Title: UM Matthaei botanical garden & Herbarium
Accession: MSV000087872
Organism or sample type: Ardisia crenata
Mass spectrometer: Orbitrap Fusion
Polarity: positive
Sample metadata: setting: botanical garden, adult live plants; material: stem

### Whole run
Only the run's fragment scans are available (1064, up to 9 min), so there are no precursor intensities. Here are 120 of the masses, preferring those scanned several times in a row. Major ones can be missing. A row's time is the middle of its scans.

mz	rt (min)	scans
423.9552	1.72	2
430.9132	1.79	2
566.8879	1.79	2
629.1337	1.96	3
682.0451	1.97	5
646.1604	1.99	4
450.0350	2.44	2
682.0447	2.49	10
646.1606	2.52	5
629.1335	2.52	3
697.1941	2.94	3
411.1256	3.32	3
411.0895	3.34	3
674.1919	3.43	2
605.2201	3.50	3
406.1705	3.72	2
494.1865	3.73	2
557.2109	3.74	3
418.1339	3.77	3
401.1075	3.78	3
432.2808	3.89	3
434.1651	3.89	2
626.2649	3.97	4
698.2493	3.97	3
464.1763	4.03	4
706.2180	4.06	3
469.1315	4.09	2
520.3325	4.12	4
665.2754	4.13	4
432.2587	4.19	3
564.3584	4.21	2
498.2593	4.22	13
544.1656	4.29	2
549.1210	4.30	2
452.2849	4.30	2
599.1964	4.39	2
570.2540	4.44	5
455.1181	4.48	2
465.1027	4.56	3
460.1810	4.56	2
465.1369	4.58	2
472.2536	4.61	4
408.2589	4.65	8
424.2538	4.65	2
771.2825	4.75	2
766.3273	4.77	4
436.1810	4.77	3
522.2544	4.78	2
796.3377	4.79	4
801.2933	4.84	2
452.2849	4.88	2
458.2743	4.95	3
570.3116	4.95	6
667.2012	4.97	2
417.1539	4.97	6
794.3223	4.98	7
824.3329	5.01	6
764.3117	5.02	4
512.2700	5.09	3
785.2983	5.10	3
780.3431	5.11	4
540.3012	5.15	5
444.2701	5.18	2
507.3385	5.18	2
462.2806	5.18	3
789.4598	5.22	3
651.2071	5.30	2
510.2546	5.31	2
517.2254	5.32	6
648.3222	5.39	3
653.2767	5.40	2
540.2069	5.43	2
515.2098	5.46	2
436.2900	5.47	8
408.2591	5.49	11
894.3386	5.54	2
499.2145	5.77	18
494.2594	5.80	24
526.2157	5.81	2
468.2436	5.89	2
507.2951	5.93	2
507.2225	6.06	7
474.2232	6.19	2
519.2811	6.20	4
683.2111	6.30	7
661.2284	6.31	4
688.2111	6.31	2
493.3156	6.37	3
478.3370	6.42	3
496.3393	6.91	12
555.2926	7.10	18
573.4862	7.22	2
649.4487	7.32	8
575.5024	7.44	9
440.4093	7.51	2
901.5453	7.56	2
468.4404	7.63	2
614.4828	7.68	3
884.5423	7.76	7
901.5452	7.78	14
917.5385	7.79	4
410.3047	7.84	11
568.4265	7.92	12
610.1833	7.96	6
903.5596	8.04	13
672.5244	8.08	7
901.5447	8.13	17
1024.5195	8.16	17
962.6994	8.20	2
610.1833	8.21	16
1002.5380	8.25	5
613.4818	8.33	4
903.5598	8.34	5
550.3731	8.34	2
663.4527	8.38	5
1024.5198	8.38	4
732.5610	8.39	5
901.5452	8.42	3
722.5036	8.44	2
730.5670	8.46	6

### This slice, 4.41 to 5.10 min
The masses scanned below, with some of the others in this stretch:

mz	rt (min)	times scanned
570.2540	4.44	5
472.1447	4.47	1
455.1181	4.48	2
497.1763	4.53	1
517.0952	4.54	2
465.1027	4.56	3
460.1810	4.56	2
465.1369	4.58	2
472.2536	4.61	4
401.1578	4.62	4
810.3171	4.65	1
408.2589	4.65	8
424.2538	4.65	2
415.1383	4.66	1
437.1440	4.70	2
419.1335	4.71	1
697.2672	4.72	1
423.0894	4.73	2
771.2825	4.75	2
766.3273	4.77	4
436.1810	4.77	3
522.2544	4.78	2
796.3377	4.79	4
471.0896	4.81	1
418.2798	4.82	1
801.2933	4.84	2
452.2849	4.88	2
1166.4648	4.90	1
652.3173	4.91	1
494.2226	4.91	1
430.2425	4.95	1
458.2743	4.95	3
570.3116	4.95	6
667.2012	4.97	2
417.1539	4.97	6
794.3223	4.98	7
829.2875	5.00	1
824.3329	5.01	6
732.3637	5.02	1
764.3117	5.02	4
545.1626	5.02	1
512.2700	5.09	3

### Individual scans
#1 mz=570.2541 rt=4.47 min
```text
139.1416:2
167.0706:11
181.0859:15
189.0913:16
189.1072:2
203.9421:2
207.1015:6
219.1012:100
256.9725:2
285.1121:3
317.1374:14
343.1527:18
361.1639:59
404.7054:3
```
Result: C27H40NO12+; most likely C27H36O12 as [M+NH4]+. No structure assigned. (p = 0.99).
Annotated peaks: 361.1639 C20H25O6+ | 219.1012 C13H15O3+ | 207.1015 C12H15O3+ | 189.0913 C12H13O2+ | 181.0859 C10H13O3+ | 167.0706 C9H11O3+

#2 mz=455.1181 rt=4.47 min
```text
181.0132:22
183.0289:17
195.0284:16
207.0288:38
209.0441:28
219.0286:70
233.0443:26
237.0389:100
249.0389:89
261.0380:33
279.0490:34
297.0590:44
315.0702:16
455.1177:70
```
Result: Tentative composition C20H23O12+. (p = 0.58).
Annotated peaks: 455.1177 C20H23O12+ precursor | 315.0702 C13H15O9+ | 279.0490 C13H11O7+ | 249.0389 C12H9O6+ | 237.0389 C11H9O6+ | 233.0443 C12H9O5+ | 219.0286 C11H7O5+ | 209.0441 C10H9O5+ | 207.0288 C10H7O5+ | 195.0284 C9H7O5+ | 183.0289 C8H7O5+ | 181.0132 C8H5O5+

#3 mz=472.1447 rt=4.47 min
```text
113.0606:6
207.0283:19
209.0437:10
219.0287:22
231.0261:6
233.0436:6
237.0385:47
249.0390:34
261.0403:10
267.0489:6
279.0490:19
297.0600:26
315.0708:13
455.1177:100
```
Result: Precursor loses NH3 to 455.1177.

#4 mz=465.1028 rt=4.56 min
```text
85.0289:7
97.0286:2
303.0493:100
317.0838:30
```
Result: C21H20O12, seen as [M+H]+. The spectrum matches Hyperoside, O=c1c(OC2OC(CO)C(O)C(O)C2O)c(-c2ccc(O)c(O)c2)oc2cc(O)cc(O)c12 (MSI level 2). The spectrum does not separate it from Isoquercitroside (O=c1c(OC2OC(C(O)CO)C(O)C2O)c(-c2ccc(O)c(O)c2)oc2cc(O)cc(O)c12). (Flavonoids).
Annotated peaks: 303.0493 C15H11O7+ | 97.0286 C5H5O2+ | 85.0289 C4H5O2+

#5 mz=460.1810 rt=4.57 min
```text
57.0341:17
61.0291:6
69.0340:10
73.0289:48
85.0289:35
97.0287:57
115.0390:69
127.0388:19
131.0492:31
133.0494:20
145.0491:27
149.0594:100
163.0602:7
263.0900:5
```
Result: Composition C20H30NO11+; not identified further. (p = 1.00).
Annotated peaks: 163.0602 C6H11O5+ | 149.0594 C9H9O2+ | 145.0491 C6H9O4+ | 133.0494 C5H9O4+ | 131.0492 C9H7O+ | 127.0388 C6H7O3+ | 115.0390 C5H7O3+ | 97.0287 C5H5O2+ | 85.0289 C4H5O2+ | 73.0289 C3H5O2+ | 69.0340 C4H5O+ | 61.0291 C2H5O2+ | 57.0341 C3H5O+

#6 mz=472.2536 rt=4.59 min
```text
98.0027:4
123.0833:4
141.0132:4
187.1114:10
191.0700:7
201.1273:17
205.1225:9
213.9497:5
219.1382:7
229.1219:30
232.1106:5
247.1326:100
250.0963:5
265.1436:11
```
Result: C23H38NO9+; most likely C23H34O9 as [M+NH4]+. No structure assigned. (p = 0.95). Likely class: Prenol lipids.
Annotated peaks: 265.1436 C15H21O4+ | 247.1326 C15H19O3+ | 229.1219 C15H17O2+ | 219.1382 C14H19O2+ | 205.1225 C13H17O2+ | 201.1273 C14H17O+ | 191.0700 C11H11O3+ | 187.1114 C13H15O+

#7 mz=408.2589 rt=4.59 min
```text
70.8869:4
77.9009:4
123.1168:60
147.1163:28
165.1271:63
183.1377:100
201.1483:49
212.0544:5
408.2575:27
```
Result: C19H38NO8+; most likely C19H34O8 as [M+NH4]+. No structure assigned. (p = 0.95).
Annotated peaks: 408.2575 C19H38NO8+ precursor | 201.1483 C11H21O3+ | 183.1377 C11H19O2+ | 165.1271 C11H17O+ | 147.1163 C11H15+ | 123.1168 C9H15+

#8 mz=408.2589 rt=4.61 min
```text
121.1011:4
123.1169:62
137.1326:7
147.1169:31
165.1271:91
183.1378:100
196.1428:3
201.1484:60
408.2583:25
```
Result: C19H38NO8+; most likely C19H34O8 as [M+NH4]+. No structure assigned. (p = 0.95).
Annotated peaks: 408.2583 C19H38NO8+ precursor | 201.1484 C11H21O3+ | 183.1378 C11H19O2+ | 165.1271 C11H17O+ | 147.1169 C11H15+ | 137.1326 C10H17+ | 123.1169 C9H15+ | 121.1011 C9H13+

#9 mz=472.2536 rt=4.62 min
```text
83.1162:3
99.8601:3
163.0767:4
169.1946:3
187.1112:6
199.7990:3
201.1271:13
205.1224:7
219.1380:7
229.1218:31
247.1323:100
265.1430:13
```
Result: C23H38NO9+; most likely C23H34O9 as [M+NH4]+. No structure assigned. (p = 0.97). Likely class: Prenol lipids.
Annotated peaks: 265.1430 C15H21O4+ | 247.1323 C15H19O3+ | 229.1218 C15H17O2+ | 219.1380 C14H19O2+ | 205.1224 C13H17O2+ | 201.1271 C14H17O+ | 187.1112 C13H15O+

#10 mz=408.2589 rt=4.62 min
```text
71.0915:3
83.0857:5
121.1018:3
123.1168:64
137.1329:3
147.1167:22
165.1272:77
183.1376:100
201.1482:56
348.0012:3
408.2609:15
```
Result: C19H38NO8+; most likely C19H34O8 as [M+NH4]+. No structure assigned. (p = 0.95).
Annotated peaks: 408.2609 C19H38NO8+ precursor | 201.1482 C11H21O3+ | 183.1376 C11H19O2+ | 165.1272 C11H17O+ | 147.1167 C11H15+ | 123.1168 C9H15+ | 83.0857 C6H11+

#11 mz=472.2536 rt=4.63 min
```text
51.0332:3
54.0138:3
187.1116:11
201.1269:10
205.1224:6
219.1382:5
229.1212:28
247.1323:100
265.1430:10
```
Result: C23H38NO9+; most likely C23H34O9 as [M+NH4]+. No structure assigned. (p = 0.97). Likely class: Prenol lipids.
Annotated peaks: 265.1430 C15H21O4+ | 247.1323 C15H19O3+ | 219.1382 C14H19O2+ | 205.1224 C13H17O2+ | 201.1269 C14H17O+ | 187.1116 C13H15O+

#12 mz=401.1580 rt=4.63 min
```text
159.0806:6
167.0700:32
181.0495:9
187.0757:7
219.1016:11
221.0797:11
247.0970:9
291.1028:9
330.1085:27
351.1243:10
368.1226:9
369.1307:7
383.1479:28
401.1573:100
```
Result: [M+H-H2O]+ of C22H26O8, probably syringaresinol, COc1cc(C2OCC3C(c4cc(OC)c(O)c(OC)c4)OCC23)cc(OC)c1O. (p = 0.87).
Annotated peaks: 401.1573 C22H25O7+ precursor | 383.1479 C22H23O6+ | 247.0970 C14H15O4+ | 219.1016 C13H15O3+ | 187.0757 C12H11O2+ | 181.0495 C9H9O4+ | 167.0700 C9H11O3+ | 159.0806 C11H11O+
Chance of each structure for C22H26O8 [M+H-H2O]+: syringaresinol, COc1cc(C2OCC3C(c4cc(OC)c(O)c(OC)c4)OCC23)cc(OC)c1O (87%) | something else (13%)

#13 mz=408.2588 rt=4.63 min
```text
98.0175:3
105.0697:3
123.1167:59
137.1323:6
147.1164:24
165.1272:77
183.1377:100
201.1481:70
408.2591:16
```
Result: C19H38NO8+; most likely C19H34O8 as [M+NH4]+. No structure assigned. (p = 0.95).
Annotated peaks: 408.2591 C19H38NO8+ precursor | 201.1481 C11H21O3+ | 183.1377 C11H19O2+ | 165.1272 C11H17O+ | 147.1164 C11H15+ | 137.1323 C10H17+ | 123.1167 C9H15+

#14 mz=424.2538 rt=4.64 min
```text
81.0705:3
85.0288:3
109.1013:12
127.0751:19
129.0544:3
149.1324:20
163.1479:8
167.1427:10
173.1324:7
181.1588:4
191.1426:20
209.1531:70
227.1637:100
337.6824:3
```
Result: C19H38NO9+; most likely C19H34O9 as [M+NH4]+. No structure assigned. (p = 0.90).
Annotated peaks: 227.1637 C13H23O3+ | 209.1531 C13H21O2+ | 191.1426 C13H19O+ | 181.1588 C12H21O+ | 173.1324 C13H17+ | 167.1427 C11H19O+ | 163.1479 C12H19+ | 149.1324 C11H17+ | 127.0751 C7H11O2+ | 109.1013 C8H13+

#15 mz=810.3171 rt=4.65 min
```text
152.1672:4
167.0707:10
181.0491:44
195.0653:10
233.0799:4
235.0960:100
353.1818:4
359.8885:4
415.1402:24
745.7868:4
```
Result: C38H52NO18+; most likely C38H48O18 as [M+NH4]+. No structure assigned. (p = 0.97). Likely class: Lignan glycosides.
Annotated peaks: 235.0960 C13H15O4+ | 195.0653 C10H11O4+ | 181.0491 C9H9O4+ | 167.0707 C9H11O3+

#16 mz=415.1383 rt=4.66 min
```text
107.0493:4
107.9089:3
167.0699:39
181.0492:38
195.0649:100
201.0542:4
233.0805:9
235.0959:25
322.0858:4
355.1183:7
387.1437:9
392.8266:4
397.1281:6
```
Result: Composition C22H23O8+; not identified further. (p = 0.97).
Annotated peaks: 397.1281 C22H21O7+ | 387.1437 C21H23O7+ | 355.1183 C20H19O6+ | 235.0959 C13H15O4+ | 233.0805 C13H13O4+ | 195.0649 C10H11O4+ | 181.0492 C9H9O4+ | 167.0699 C9H11O3+ | 107.0493 C7H7O+

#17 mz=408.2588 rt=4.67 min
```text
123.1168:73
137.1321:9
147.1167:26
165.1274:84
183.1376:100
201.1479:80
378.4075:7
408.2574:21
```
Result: C19H38NO8+; most likely C19H34O8 as [M+NH4]+. No structure assigned. (p = 0.95).
Annotated peaks: 408.2574 C19H38NO8+ precursor | 201.1479 C11H21O3+ | 183.1376 C11H19O2+ | 165.1274 C11H17O+ | 147.1167 C11H15+ | 137.1321 C10H17+ | 123.1168 C9H15+

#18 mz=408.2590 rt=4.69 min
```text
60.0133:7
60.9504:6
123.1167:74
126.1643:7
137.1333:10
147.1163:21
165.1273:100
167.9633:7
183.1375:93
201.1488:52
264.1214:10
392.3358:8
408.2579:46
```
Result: C19H38NO8+; most likely C19H34O8 as [M+NH4]+. No structure assigned. (p = 0.95).
Annotated peaks: 408.2579 C19H38NO8+ precursor | 201.1488 C11H21O3+ | 183.1375 C11H19O2+ | 165.1273 C11H17O+ | 147.1163 C11H15+ | 137.1333 C10H17+ | 123.1167 C9H15+

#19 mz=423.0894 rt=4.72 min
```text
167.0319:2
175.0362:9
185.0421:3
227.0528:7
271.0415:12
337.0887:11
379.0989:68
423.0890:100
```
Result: C17H20NaO11+; most likely C17H20O11 as [M+Na]+. No structure assigned. (p = 0.99). Likely class: Organooxygen compounds.
Annotated peaks: 423.0890 C17H20NaO11+ precursor | 379.0989 C16H20NaO9+ | 337.0887 C14H18NaO8+ | 227.0528 C8H12NaO6+ | 175.0362 C8H8NaO3+
Chance of each structure for C17H20O11 [M+Na]+: COC(=O)c1ccccc1OC1OC(COC(=O)CC(=O)O)C(O)C(O)C1O (in silico) (21%) | something else (79%)

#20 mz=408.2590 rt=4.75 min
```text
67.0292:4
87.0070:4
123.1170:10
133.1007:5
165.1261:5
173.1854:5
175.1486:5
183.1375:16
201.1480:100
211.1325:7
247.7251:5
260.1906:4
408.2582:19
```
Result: C19H38NO8+; most likely C19H34O8 as [M+NH4]+. No structure assigned. (p = 0.84).
Annotated peaks: 408.2582 C19H38NO8+ precursor | 211.1325 C12H19O3+ | 201.1480 C11H21O3+ | 183.1375 C11H19O2+ | 175.1486 C13H19+ | 133.1007 C10H13+ | 123.1170 C9H15+ | 87.0070 C3H3O3+

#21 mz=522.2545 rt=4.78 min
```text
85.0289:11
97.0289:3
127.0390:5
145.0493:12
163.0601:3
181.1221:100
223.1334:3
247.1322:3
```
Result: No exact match. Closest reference: Orcinol gentiobioside, Cc1cc(O)cc(OC2OC(COC3OC(CO)C(O)C(O)C3O)C(O)C(O)C2O)c1 ([M+NH4]+ 466.1919), shifted by +56.0626 (+C4H8). Formula C23H36O12, [M+NH4]+. The link is tentative.
Annotated peaks: 247.1322 C15H19O3+ | 223.1334 C13H19O3+ | 181.1221 C11H17O2+ | 163.0601 C6H11O5+ | 145.0493 C6H9O4+ | 127.0390 C6H7O3+ | 85.0289 C4H5O2+

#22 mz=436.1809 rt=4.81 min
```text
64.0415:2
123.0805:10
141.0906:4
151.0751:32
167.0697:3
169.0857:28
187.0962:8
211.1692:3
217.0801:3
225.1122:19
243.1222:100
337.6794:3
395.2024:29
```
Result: C18H30NO11+; most likely C18H26O11 as [M+NH4]+. No structure assigned. (p = 0.95). Likely class: Organooxygen compounds.
Annotated peaks: 243.1222 C12H19O5+ | 225.1122 C12H17O4+ | 187.0962 C9H15O4+ | 169.0857 C9H13O3+ | 151.0751 C9H11O2+ | 123.0805 C8H11O+

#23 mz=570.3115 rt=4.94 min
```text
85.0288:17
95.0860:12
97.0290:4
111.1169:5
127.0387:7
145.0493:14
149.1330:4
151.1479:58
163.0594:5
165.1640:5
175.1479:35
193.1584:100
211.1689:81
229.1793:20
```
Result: C25H48NO13+; most likely C25H44O13 as [M+NH4]+. No structure assigned. (p = 0.98).
Annotated peaks: 229.1793 C13H25O3+ | 211.1689 C13H23O2+ | 193.1584 C13H21O+ | 175.1479 C13H19+ | 165.1640 C12H21+ | 163.0594 C6H11O5+ | 151.1479 C11H19+ | 145.0493 C6H9O4+ | 127.0387 C6H7O3+ | 111.1169 C8H15+ | 97.0290 C5H5O2+ | 95.0860 C7H11+ | 85.0288 C4H5O2+

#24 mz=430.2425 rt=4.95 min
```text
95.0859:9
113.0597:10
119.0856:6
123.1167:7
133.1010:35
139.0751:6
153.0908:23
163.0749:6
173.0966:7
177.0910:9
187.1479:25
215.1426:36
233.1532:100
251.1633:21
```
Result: C21H36NO8+; most likely C21H32O8 as [M+NH4]+. No structure assigned. (p = 1.00). Likely class: Prenol lipids.
Annotated peaks: 251.1633 C15H23O3+ | 233.1532 C15H21O2+ | 215.1426 C15H19O+ | 187.1479 C14H19+ | 177.0910 C11H13O2+ | 173.0966 C12H13O+ | 163.0749 C10H11O2+ | 153.0908 C9H13O2+ | 139.0751 C8H11O2+ | 133.1010 C10H13+ | 123.1167 C9H15+ | 119.0856 C9H11+ | 113.0597 C6H9O2+ | 95.0859 C7H11+

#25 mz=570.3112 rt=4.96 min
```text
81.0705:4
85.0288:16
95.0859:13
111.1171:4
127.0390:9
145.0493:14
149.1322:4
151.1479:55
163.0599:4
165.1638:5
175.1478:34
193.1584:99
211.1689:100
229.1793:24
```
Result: C25H48NO13+; most likely C25H44O13 as [M+NH4]+. No structure assigned. (p = 0.99).
Annotated peaks: 229.1793 C13H25O3+ | 211.1689 C13H23O2+ | 193.1584 C13H21O+ | 175.1478 C13H19+ | 165.1638 C12H21+ | 163.0599 C6H11O5+ | 151.1479 C11H19+ | 145.0493 C6H9O4+ | 127.0390 C6H7O3+ | 95.0859 C7H11+ | 85.0288 C4H5O2+ | 81.0705 C6H9+

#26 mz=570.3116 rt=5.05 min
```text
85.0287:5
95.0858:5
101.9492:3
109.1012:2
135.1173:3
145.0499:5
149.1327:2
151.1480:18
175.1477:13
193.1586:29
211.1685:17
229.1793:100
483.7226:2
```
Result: C25H48NO13+; most likely C25H44O13 as [M+NH4]+. No structure assigned. (p = 0.96).
Annotated peaks: 229.1793 C13H25O3+ | 211.1685 C13H23O2+ | 193.1586 C13H21O+ | 175.1477 C13H19+ | 151.1480 C11H19+ | 145.0499 C6H9O4+ | 95.0858 C7H11+ | 85.0287 C4H5O2+

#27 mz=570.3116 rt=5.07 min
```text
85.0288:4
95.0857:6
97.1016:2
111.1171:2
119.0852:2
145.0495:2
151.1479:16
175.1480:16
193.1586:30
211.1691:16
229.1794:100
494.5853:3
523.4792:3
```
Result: C25H48NO13+; most likely C25H44O13 as [M+NH4]+. No structure assigned. (p = 0.96).
Annotated peaks: 229.1794 C13H25O3+ | 211.1691 C13H23O2+ | 193.1586 C13H21O+ | 175.1480 C13H19+ | 151.1479 C11H19+ | 95.0857 C7H11+

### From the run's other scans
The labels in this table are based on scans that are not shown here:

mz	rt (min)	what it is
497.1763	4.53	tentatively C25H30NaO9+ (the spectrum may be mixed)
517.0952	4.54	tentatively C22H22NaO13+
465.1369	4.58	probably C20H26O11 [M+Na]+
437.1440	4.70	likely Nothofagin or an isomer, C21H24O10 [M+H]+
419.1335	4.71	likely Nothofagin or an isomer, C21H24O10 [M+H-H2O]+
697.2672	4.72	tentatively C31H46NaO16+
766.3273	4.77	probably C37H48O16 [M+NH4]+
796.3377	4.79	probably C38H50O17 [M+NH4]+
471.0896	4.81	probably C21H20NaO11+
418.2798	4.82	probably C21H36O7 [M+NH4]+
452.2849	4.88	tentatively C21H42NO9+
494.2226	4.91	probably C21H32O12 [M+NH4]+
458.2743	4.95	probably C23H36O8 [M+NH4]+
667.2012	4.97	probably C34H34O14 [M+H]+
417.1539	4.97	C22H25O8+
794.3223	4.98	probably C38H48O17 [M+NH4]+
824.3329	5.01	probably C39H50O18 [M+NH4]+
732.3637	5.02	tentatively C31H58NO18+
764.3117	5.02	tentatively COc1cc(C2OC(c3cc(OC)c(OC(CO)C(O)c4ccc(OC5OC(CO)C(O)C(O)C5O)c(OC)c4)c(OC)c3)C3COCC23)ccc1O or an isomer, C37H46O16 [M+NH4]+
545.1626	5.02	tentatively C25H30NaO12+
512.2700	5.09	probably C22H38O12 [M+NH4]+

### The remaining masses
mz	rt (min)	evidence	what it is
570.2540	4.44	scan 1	probably C27H36O12 [M+NH4]+
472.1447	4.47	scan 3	unlabelled
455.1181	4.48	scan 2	tentatively C20H23O12+
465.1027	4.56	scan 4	putatively Hyperoside or an isomer, C21H20O12 [M+H]+
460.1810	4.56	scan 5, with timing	probably [M+NH4]+ of the molecule that gives 465.1369 (C20H26O11)
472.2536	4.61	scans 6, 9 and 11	probably C23H34O9 [M+NH4]+
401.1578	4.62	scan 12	likely syringaresinol, C22H26O8 [M+H-H2O]+
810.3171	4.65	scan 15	probably C38H48O18 [M+NH4]+
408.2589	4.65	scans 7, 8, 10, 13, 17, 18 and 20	probably C19H34O8 [M+NH4]+
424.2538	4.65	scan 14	probably C19H34O9 [M+NH4]+
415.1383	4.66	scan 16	C22H23O8+
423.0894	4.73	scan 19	probably C17H20O11 [M+Na]+
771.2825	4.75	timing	probably [M+Na]+ of the molecule that gives 766.3273 (C37H48O16)
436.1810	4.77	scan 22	probably C18H26O11 [M+NH4]+
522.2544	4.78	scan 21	probably C23H36O12 [M+NH4]+
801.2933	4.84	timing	probably [M+Na]+ of the molecule that gives 796.3377 (C38H50O17)
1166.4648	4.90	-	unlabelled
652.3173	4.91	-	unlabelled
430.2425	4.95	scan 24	probably C21H32O8 [M+NH4]+
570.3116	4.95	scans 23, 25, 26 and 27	probably C25H44O13 [M+NH4]+
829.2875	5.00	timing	probably [M+Na]+ of the molecule that gives 824.3329 (C39H50O18)

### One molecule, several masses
- At 4.58 min, 2 masses probably come from one molecule, C20H26O11: 465.1369 [M+Na]+ and 460.1810 [M+NH4]+.
- At 4.77 min, 2 masses probably come from one molecule, C37H48O16: 766.3273 [M+NH4]+ and 771.2825 [M+Na]+.
- At 4.79 min, 2 masses probably come from one molecule, C38H50O17: 796.3377 [M+NH4]+ and 801.2933 [M+Na]+.
- At 5.01 min, 2 masses probably come from one molecule, C39H50O18: 824.3329 [M+NH4]+ and 829.2875 [M+Na]+.